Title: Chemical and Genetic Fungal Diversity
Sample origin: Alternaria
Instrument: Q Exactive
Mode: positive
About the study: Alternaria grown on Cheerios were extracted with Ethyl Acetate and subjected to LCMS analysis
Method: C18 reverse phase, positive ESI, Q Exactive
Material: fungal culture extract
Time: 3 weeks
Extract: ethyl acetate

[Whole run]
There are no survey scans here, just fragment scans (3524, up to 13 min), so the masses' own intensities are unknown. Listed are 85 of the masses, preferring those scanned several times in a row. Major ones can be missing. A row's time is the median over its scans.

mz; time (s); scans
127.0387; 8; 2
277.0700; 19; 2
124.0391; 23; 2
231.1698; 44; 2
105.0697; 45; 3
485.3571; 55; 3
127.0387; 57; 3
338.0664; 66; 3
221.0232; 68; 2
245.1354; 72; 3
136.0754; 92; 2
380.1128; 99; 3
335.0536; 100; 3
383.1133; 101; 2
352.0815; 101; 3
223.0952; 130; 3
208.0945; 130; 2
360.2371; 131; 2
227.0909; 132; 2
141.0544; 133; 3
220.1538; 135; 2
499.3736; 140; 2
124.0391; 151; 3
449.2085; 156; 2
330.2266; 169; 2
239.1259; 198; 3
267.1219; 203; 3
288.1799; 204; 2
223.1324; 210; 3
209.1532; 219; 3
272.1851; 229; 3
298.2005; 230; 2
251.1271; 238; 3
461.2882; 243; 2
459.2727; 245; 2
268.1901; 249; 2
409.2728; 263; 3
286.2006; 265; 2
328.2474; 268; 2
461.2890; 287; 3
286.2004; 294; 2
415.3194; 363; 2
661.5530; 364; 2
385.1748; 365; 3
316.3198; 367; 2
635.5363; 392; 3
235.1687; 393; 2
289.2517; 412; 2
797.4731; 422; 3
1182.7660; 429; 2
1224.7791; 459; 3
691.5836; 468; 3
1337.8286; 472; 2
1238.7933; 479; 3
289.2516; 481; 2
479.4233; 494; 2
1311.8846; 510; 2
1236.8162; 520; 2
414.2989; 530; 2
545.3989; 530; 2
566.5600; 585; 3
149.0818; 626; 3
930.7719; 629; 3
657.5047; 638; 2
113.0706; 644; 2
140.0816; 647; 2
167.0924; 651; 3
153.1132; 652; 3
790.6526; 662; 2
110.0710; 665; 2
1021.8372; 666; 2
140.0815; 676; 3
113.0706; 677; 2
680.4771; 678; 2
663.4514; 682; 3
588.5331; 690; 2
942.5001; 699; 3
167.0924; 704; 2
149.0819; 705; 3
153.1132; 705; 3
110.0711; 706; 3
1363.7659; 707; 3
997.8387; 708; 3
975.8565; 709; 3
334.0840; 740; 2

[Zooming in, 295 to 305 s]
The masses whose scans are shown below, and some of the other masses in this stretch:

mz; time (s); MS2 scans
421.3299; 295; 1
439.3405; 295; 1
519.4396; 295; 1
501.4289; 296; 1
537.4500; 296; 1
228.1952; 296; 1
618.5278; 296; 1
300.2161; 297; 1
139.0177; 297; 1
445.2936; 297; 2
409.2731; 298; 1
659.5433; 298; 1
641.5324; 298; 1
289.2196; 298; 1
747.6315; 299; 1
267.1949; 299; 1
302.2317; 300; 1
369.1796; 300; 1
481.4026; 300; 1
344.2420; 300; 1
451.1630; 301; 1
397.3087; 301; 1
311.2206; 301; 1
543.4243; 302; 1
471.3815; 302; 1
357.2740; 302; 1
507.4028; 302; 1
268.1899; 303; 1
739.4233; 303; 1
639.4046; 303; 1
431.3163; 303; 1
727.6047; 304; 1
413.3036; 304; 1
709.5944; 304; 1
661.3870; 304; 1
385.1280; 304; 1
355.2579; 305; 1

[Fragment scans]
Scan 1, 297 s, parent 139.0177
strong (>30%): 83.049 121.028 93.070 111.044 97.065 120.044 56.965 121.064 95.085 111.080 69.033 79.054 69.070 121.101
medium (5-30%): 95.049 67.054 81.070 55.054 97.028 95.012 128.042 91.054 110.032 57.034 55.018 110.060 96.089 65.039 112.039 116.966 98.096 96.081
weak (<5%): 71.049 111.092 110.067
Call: Likely calcium adduct ion: CaC4H7N2O+. A better scan would help confirm this. Confidence 0.77.

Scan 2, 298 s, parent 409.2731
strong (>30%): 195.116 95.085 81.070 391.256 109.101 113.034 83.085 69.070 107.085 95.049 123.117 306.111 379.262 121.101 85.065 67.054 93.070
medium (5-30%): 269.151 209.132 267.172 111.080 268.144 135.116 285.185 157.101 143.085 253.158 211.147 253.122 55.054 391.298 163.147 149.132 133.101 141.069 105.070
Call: Neutral losses: CH2O to 379.262. Candidate ion formulas, none certain: C27H37O3+ 0.76. If C27H37O3+: peaks explained: 379.262 C26H35O2+, 285.185 C19H25O2+, 253.158 C18H21O+, 253.122 C17H17O2+, 211.147 C16H19+, 209.132 C16H17+, 195.116 C15H15+, 163.147 C12H19+, 157.101 C12H13+, 149.132 C11H17+, 143.085 C11H11+, 141.069 C11H9+, 135.116 C10H15+, 133.101 C10H13+, 111.080 C7H11O+, 109.101 C8H13+, 107.085 C8H11+, 105.070 C8H9+, 95.085 C7H11+, 95.049 C6H7O+, 93.070 C7H9+, 85.065 C5H9O+, 83.085 C6H11+, 81.070 C6H9+, 69.070 C5H9+, 67.054 C5H7+, 55.054 C4H7+. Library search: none.

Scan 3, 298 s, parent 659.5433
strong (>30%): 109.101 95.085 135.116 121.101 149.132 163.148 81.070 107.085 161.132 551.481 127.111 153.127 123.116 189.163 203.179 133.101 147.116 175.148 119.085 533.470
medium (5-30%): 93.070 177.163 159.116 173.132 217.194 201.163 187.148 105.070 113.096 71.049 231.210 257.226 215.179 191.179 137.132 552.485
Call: Candidate ion formulas, none certain: C38H75O8+ 0.81. Top candidate: [M+H]+ of C38H74O8. If C38H75O8+: fragments: 257.226 C19H29+, 231.210 C17H27+, 217.194 C16H25+, 215.179 C16H23+, 203.179 C15H23+, 201.163 C15H21+, 191.179 C14H23+, 189.163 C14H21+, 187.148 C14H19+, 177.163 C13H21+, 175.148 C13H19+, 173.132 C13H17+, 163.148 C12H19+, 161.132 C12H17+, 159.116 C12H15+, 153.127 C10H17O+, 149.132 C11H17+, 147.116 C11H15+, 137.132 C10H17+, 135.116 C10H15+, 133.101 C10H13+, 127.111 C8H15O+, 119.085 C9H11+, 113.096 C7H13O+, 109.101 C8H13+, 107.085 C8H11+, 105.070 C8H9+, 95.085 C7H11+, 93.070 C7H9+, 81.070 C6H9+, 71.049 C4H7O+. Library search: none.

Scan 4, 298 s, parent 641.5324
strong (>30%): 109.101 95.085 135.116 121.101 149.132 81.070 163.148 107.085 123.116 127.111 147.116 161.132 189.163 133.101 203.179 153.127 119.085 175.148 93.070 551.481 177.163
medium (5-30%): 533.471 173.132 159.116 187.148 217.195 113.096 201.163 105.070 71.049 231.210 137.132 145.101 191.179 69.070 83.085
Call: Candidate ion formulas, none certain: C38H73O7+ 0.79. Top candidate: [M+H]+ of C38H72O7. If C38H73O7+: fragments: 551.481 C38H63O2+, 231.210 C17H27+, 217.195 C16H25+, 203.179 C15H23+, 201.163 C15H21+, 191.179 C14H23+, 189.163 C14H21+, 187.148 C14H19+, 177.163 C13H21+, 175.148 C13H19+, 173.132 C13H17+, 163.148 C12H19+, 161.132 C12H17+, 159.116 C12H15+, 153.127 C10H17O+, 149.132 C11H17+, 147.116 C11H15+, 145.101 C11H13+, 137.132 C10H17+, 135.116 C10H15+, 133.101 C10H13+, 127.111 C8H15O+, 119.085 C9H11+, 113.096 C7H13O+, 109.101 C8H13+, 107.085 C8H11+, 105.070 C8H9+, 95.085 C7H11+, 93.070 C7H9+, 83.085 C6H11+, 81.070 C6H9+, 71.049 C4H7O+, 69.070 C5H9+. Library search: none.

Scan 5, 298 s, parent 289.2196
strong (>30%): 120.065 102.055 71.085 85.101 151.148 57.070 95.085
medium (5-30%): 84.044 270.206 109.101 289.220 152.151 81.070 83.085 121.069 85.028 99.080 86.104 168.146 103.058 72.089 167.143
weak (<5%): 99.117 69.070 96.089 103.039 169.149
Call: Low-mass fragments fit 99.080 C6H11O+, 85.101 C6H13+, 85.028 C4H5O2+, 84.044 C4H6NO+, 83.085 C6H11+, 81.070 C6H9+, 71.085 C5H11+, 57.070 C4H9+. Commonly read as 84.044 (glutamate or glutamine fragment), though other structures fit. No formula scored well. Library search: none.

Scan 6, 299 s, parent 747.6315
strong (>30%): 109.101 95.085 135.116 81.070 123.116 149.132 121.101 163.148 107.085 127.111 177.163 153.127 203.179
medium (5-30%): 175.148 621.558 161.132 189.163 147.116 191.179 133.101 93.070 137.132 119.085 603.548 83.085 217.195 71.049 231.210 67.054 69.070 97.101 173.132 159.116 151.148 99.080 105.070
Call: Candidate ion formulas, none certain: C43H87O9+ 0.75. Top candidate: [M+H]+ of C43H86O9. If C43H87O9+: assigned product ions: 231.210 C17H27+, 217.195 C16H25+, 203.179 C15H23+, 191.179 C14H23+, 189.163 C14H21+, 177.163 C13H21+, 175.148 C13H19+, 173.132 C13H17+, 163.148 C12H19+, 161.132 C12H17+, 159.116 C12H15+, 153.127 C10H17O+, 151.148 C11H19+, 149.132 C11H17+, 147.116 C11H15+, 137.132 C10H17+, 135.116 C10H15+, 133.101 C10H13+, 127.111 C8H15O+, 119.085 C9H11+, 109.101 C8H13+, 107.085 C8H11+, 105.070 C8H9+, 99.080 C6H11O+, 97.101 C7H13+, 95.085 C7H11+, 93.070 C7H9+, 83.085 C6H11+, 81.070 C6H9+, 71.049 C4H7O+, 69.070 C5H9+, 67.054 C5H7+. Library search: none.

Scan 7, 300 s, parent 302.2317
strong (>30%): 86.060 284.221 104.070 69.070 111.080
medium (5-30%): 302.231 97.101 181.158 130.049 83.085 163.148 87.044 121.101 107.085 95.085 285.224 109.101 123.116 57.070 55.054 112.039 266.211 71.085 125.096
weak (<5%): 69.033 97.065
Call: Likely formula C16H31NO4 ([M+H]+, ion C16H32NO4+). Confidence 0.98. Likely class: Carboxylic acids and derivatives.
Peak assignments: 55.054 = C4H7+; 57.070 = C4H9+; 69.033 = C4H5O+; 69.070 = C5H9+; 71.085 = C5H11+; 83.085 = C6H11+; 86.060 = C4H8NO+; 87.044 = C4H7O2+; 95.085 = C7H11+; 97.065 = C6H9O+; 97.101 = C7H13+; 104.070 = C4H10NO2+ loss of C12H22O2; 107.085 = C8H11+; 109.101 = C8H13+ loss of C8H19NO4; 111.080 = C7H11O+ loss of C9H21NO3; 112.039 = C5H6NO2+; 125.096 = C8H13O+ loss of C8H19NO3; 130.049 = C5H8NO3+ loss of C11H24O; 163.148 = C12H19+; 181.158 = C12H21O+ loss of C4H11NO3; 266.211 = C16H28NO2+ loss of 2 H2O; 284.221 = C16H30NO3+ loss of H2O; 302.231 = C16H32NO4+ precursor

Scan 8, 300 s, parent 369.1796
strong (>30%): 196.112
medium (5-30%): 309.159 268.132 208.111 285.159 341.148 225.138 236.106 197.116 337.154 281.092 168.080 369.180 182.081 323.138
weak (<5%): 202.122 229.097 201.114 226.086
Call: Likely formula C21H24N2O4 ([M+H]+, ion C21H25N2O4+). Confidence 0.96.
Peak assignments: 168.080 = C12H10N+; 182.081 = C9H12NO3+ loss of C12H13NO; 196.112 = C14H14N+ loss of C7H11NO4; 202.122 = C13H16NO+ loss of C8H9NO3; 208.111 = C15H14N+ loss of C6H11NO4; 225.138 = C15H17N2+ loss of C6H8O4; 226.086 = C14H12NO2+ loss of C7H13NO2; 229.097 = C13H13N2O2+ loss of C8H12O2; 236.106 = C16H14NO+ loss of C5H11NO3; 268.132 = C17H18NO2+ loss of C4H7NO2; 281.092 = C16H13N2O3+ loss of C5H12O; 285.159 = C17H21N2O2+ loss of C4H4O2; 309.159 = C19H21N2O2+ loss of C2H4O2; 323.138 = C19H19N2O3+ loss of C2H6O; 337.154 = C20H21N2O3+ loss of CH4O; 341.148 = C19H21N2O4+ loss of C2H4; 369.180 = C21H25N2O4+ precursor

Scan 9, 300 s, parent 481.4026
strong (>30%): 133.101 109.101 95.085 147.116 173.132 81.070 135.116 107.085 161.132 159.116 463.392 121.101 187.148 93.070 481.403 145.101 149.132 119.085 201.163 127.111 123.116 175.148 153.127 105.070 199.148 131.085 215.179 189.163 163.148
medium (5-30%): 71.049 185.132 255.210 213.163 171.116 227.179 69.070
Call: Composition C33H53O2+; not identified further. Confidence 0.98. Likely class: Prenol lipids.
Peak assignments: 69.070 = C5H9+; 71.049 = C4H7O+; 81.070 = C6H9+; 93.070 = C7H9+; 95.085 = C7H11+; 105.070 = C8H9+; 107.085 = C8H11+; 109.101 = C8H13+; 119.085 = C9H11+; 127.111 = C8H15O+; 131.085 = C10H11+; 133.101 = C10H13+; 135.116 = C10H15+; 145.101 = C11H13+; 147.116 = C11H15+; 149.132 = C11H17+; 153.127 = C10H17O+; 159.116 = C12H15+; 161.132 = C12H17+; 163.148 = C12H19+; 171.116 = C13H15+; 173.132 = C13H17+; 175.148 = C13H19+; 185.132 = C14H17+; 187.148 = C14H19+; 189.163 = C14H21+; 199.148 = C15H19+; 201.163 = C15H21+; 213.163 = C16H21+; 215.179 = C16H23+; 227.179 = C17H23+; 255.210 = C19H27+; 463.392 = C33H51O+ loss of H2O; 481.403 = C33H53O2+ precursor

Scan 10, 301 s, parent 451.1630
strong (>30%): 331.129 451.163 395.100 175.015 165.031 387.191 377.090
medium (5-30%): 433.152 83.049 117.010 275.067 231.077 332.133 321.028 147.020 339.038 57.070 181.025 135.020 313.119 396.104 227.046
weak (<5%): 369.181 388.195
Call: Ion formula probably C19H33O8P2+. Confidence 0.61.
Peak assignments: 57.070 = C4H9+; 83.049 = C5H7O+; 135.020 = C4H8O3P+; 147.020 = C5H8O3P+; 165.031 = C5H10O4P+; 175.015 = C6H8O4P+; 181.025 = C5H10O5P+; 227.046 = C10H12O4P+; 231.077 = C10H16O4P+; 313.119 = C15H22O5P+ loss of C4H11O3P; 321.028 = C11H15O7P2+ loss of C8H18O; 339.038 = C11H17O8P2+ loss of C8H16; 369.181 = C19H30O5P+ loss of H3O3P; 377.090 = C15H23O7P2+ loss of C4H10O; 395.100 = C15H25O8P2+ loss of C4H8; 433.152 = C19H31O7P2+ loss of H2O; 451.163 = C19H33O8P2+ precursor

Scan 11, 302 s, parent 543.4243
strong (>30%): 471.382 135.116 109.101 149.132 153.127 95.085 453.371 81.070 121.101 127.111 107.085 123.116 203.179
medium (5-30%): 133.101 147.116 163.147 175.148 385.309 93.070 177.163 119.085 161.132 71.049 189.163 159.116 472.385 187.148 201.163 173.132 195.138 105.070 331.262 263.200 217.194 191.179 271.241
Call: Candidate ion formulas, none certain: C31H59O7+ 0.89. Top candidate: [M+H]+ of C31H58O7. If C31H59O7+: peaks explained: 471.382 C31H51O3+, 453.371 C31H49O2+, 271.241 C20H31+, 263.200 C17H27O2+, 217.194 C16H25+, 203.179 C15H23+, 201.163 C15H21+, 195.138 C12H19O2+, 191.179 C14H23+, 189.163 C14H21+, 187.148 C14H19+, 177.163 C13H21+, 175.148 C13H19+, 173.132 C13H17+, 163.147 C12H19+, 161.132 C12H17+, 159.116 C12H15+, 153.127 C10H17O+, 149.132 C11H17+, 147.116 C11H15+, 135.116 C10H15+, 133.101 C10H13+, 127.111 C8H15O+, 119.085 C9H11+, 109.101 C8H13+, 107.085 C8H11+, 105.070 C8H9+, 95.085 C7H11+, 93.070 C7H9+, 81.070 C6H9+, 71.049 C4H7O+. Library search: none.

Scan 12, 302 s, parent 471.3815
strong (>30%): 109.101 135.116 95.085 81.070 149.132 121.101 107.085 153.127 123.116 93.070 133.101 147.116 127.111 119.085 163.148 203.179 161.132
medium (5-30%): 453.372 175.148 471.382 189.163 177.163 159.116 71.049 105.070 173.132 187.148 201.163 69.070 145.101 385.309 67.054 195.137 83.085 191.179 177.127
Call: Level 3: related to the [M+H-H2O]+ ion of Protopanaxadiol, CC(C)=CCCC(C)(O)C1CCC2(C)C1C(O)CC1C3(C)CCC(O)C(C)(C)C3CCC12C, with +CO (+27.9949 Da). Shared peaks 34, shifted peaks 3. Ion formula C31H51O3+. The link is tentative.
Peak assignments: 67.054 = C5H7+; 69.070 = C5H9+; 81.070 = C6H9+; 83.085 = C6H11+; 93.070 = C7H9+; 95.085 = C7H11+; 105.070 = C8H9+; 107.085 = C8H11+; 109.101 = C8H13+; 119.085 = C9H11+; 133.101 = C10H13+; 135.116 = C10H15+; 145.101 = C11H13+; 147.116 = C11H15+; 149.132 = C11H17+; 159.116 = C12H15+; 161.132 = C12H17+; 163.148 = C12H19+; 173.132 = C13H17+; 175.148 = C13H19+; 177.127 = C12H17O+; 177.163 = C13H21+; 187.148 = C14H19+; 189.163 = C14H21+; 191.179 = C14H23+; 201.163 = C15H21+; 203.179 = C15H23+; 471.382 = C31H51O3+ precursor

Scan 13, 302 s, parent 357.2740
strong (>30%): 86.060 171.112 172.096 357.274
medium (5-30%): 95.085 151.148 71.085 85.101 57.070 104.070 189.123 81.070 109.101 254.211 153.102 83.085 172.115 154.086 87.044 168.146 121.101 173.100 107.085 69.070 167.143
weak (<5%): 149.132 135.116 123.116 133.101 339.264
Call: Formula only (level 4): C19H36N2O4, [M+H]+.
Peak assignments: 57.070 = C4H9+; 69.070 = C5H9+; 71.085 = C5H11+; 81.070 = C6H9+; 83.085 = C6H11+; 85.101 = C6H13+; 86.060 = C4H8NO+; 87.044 = C4H7O2+; 95.085 = C7H11+; 104.070 = C4H10NO2+; 107.085 = C8H11+; 109.101 = C8H13+; 133.101 = C10H13+; 135.116 = C10H15+; 149.132 = C11H17+; 151.148 = C11H19+; 153.102 = C8H13N2O+; 154.086 = C8H12NO2+; 167.143 = C11H19O+ loss of C8H18N2O3; 171.112 = C8H15N2O2+ loss of C11H22O2; 172.096 = C8H14NO3+ loss of C11H23NO; 189.123 = C8H17N2O3+ loss of C11H20O; 254.211 = C15H28NO2+ loss of C4H9NO2; 339.264 = C19H35N2O3+ loss of H2O; 357.274 = C19H37N2O4+ precursor

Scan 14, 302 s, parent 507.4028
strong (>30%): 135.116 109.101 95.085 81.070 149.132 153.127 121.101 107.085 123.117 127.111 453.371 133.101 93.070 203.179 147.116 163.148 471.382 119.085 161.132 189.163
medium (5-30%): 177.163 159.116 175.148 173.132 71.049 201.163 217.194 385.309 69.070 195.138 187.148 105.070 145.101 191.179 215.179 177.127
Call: Level 3: related to the [M+H]+ ion of Panaxadiol, CC1(C)CCCC(C)(C2CCC3(C)C2C(O)CC2C4(C)CCC(O)C(C)(C)C4CCC23C)O1, with +CH2O2 (+46.0055 Da). (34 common, 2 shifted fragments) That gives C31H54O5 ([M+H]+). The link is tentative.
Peak assignments: 69.070 = C5H9+; 71.049 = C4H7O+; 81.070 = C6H9+; 93.070 = C7H9+; 95.085 = C7H11+; 105.070 = C8H9+; 107.085 = C8H11+; 109.101 = C8H13+; 119.085 = C9H11+; 127.111 = C8H15O+; 133.101 = C10H13+; 135.116 = C10H15+; 145.101 = C11H13+; 147.116 = C11H15+; 149.132 = C11H17+; 159.116 = C12H15+; 161.132 = C12H17+; 163.148 = C12H19+; 173.132 = C13H17+; 175.148 = C13H19+; 187.148 = C14H19+; 189.163 = C14H21+; 191.179 = C14H23+; 195.138 = C12H19O2+; 201.163 = C15H21+; 203.179 = C15H23+; 215.179 = C16H23+; 217.194 = C16H25+; 453.371 = C31H49O2+ loss of 3 H2O; 471.382 = C31H51O3+ loss of 2 H2O

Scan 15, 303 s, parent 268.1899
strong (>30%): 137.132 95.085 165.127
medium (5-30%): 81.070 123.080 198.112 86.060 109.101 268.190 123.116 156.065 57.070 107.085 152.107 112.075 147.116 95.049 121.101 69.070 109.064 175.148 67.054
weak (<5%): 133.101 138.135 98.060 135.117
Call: Composition C15H26NO3+; not identified further. Confidence 1.00.
Peak assignments: 57.070 = C4H9+; 67.054 = C5H7+; 69.070 = C5H9+ loss of C10H17NO3; 81.070 = C6H9+ loss of C9H17NO3; 86.060 = C4H8NO+ loss of C11H18O2; 95.049 = C6H7O+ loss of C9H19NO2; 95.085 = C7H11+ loss of C8H15NO3; 98.060 = C5H8NO+ loss of C10H18O2; 107.085 = C8H11+ loss of C7H15NO3; 109.064 = C7H9O+ loss of C8H17NO2; 109.101 = C8H13+ loss of C7H13NO3; 112.075 = C6H10NO+ loss of C9H16O2; 123.080 = C8H11O+ loss of C7H15NO2; 133.101 = C10H13+ loss of C5H13NO3; 135.117 = C10H15+ loss of C5H11NO3; 137.132 = C10H17+ loss of C5H9NO3; 147.116 = C11H15+ loss of C4H11NO3; 152.107 = C9H14NO+ loss of C6H12O2; 156.065 = C7H10NO3+ loss of C8H16; 165.127 = C11H17O+ loss of C4H9NO2; 175.148 = C13H19+ loss of C2H7NO3; 198.112 = C10H16NO3+ loss of C5H10; 268.190 = C15H26NO3+ precursor

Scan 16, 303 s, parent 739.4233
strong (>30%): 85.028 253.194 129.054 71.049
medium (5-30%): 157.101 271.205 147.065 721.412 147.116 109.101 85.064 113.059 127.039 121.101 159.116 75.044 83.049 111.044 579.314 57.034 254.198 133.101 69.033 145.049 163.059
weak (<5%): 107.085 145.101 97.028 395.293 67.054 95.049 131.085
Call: Tentatively CC1OC(OC2C(OC3CCC4(C)C(=CCC5C4CCC4(C)C5CC5OC6(CCC(CO)CO6)C(C)C54)C3)OC(CO)C(O)C2O)C(O)C(O)C1O or a related isomer (C39H62O13, [M+H]+). Confidence 0.52. Likely class: Steroids and steroid derivatives.
Peak assignments: 57.034 = C3H5O+; 67.054 = C5H7+; 69.033 = C4H5O+; 71.049 = C4H7O+; 75.044 = C3H7O2+; 83.049 = C5H7O+; 85.028 = C4H5O2+; 85.064 = C5H9O+; 95.049 = C6H7O+; 97.028 = C5H5O2+; 107.085 = C8H11+; 109.101 = C8H13+; 111.044 = C6H7O2+; 113.059 = C6H9O2+; 127.039 = C6H7O3+; 129.054 = C6H9O3+; 131.085 = C10H11+; 133.101 = C10H13+; 145.049 = C6H9O4+; 145.101 = C11H13+; 147.065 = C6H11O4+; 147.116 = C11H15+; 157.101 = C12H13+; 159.116 = C12H15+; 163.059 = C6H11O5+; 253.194 = C19H25+; 271.205 = C19H27O+; 395.293 = C27H39O2+; 579.314 = C31H47O10+ loss of C8H16O3; 721.412 = C39H61O12+ loss of H2O

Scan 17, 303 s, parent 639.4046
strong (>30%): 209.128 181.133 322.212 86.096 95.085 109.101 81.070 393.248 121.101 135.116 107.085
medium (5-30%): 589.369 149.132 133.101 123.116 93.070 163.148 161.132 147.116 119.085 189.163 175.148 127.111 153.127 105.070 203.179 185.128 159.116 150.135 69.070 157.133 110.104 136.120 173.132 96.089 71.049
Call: Likely formula C31H54N6O8 ([M+H]+, ion C31H55N6O8+). Another ion of the same compound would help confirm this. Confidence 0.83.
Peak assignments: 69.070 = C5H9+; 71.049 = C4H7O+; 81.070 = C6H9+; 86.096 = C5H12N+; 93.070 = C7H9+; 95.085 = C7H11+; 105.070 = C8H9+; 107.085 = C8H11+; 109.101 = C8H13+; 119.085 = C9H11+; 127.111 = C8H15O+; 133.101 = C10H13+; 135.116 = C10H15+; 147.116 = C11H15+; 149.132 = C11H17+; 153.127 = C10H17O+; 157.133 = C8H17N2O+; 159.116 = C12H15+; 161.132 = C12H17+; 163.148 = C12H19+; 173.132 = C13H17+; 175.148 = C13H19+; 181.133 = C10H17N2O+; 185.128 = C9H17N2O2+; 189.163 = C14H21+; 203.179 = C15H23+; 209.128 = C11H17N2O2+; 322.212 = C17H28N3O3+; 589.369 = C30H49N6O6+

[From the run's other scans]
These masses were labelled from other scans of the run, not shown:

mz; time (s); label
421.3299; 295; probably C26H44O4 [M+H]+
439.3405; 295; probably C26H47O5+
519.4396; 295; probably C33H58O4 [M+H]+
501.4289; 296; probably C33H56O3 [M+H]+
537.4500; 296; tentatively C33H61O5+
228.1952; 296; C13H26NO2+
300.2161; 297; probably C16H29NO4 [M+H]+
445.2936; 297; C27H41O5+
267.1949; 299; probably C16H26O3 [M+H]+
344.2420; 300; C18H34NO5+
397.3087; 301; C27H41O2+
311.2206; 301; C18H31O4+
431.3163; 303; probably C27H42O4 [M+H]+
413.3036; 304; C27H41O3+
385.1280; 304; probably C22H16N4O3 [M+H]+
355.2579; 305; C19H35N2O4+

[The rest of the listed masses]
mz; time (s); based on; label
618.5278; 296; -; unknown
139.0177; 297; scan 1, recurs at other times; probably a calcium adduct ion (perhaps background, or a peak's tail)
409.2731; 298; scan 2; unknown
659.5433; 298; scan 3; unknown
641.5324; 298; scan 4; unknown
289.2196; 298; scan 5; unknown
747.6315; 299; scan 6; unknown
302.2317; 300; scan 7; probably C16H31NO4 [M+H]+
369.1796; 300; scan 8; probably C21H24N2O4 [M+H]+
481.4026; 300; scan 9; C33H53O2+
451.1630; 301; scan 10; tentatively C19H33O8P2+
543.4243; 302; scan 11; unknown
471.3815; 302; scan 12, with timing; probably [M+H-2H2O]+ of the molecule that gives 507.4028 (C31H54O5)
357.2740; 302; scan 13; probably C19H36N2O4 [M+H]+
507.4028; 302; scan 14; probably C31H54O5 [M+H]+
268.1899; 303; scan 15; C15H26NO3+
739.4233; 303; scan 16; tentatively CC1OC(OC2C(OC3CCC4(C)C(=CCC5C4CCC4(C)C5CC5OC6(CCC(CO)CO6)C(C)C54)C3)OC(CO)C(O)C2O)C(O)C(O)C1O or an isomer, C39H62O13 [M+H]+
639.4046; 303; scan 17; probably C31H54N6O8 [M+H]+
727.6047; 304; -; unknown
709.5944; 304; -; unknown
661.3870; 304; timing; probably [M+Na]+ of the molecule that gives 639.4046 (C31H54N6O8)

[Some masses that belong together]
- At 302 s, 2 masses probably come from one molecule, C31H54O5: 507.4028 [M+H]+ and 471.3815 [M+H-2H2O]+.
- At 303 s, 2 masses probably come from one molecule, C31H54N6O8: 639.4046 [M+H]+ and 661.3870 [M+Na]+.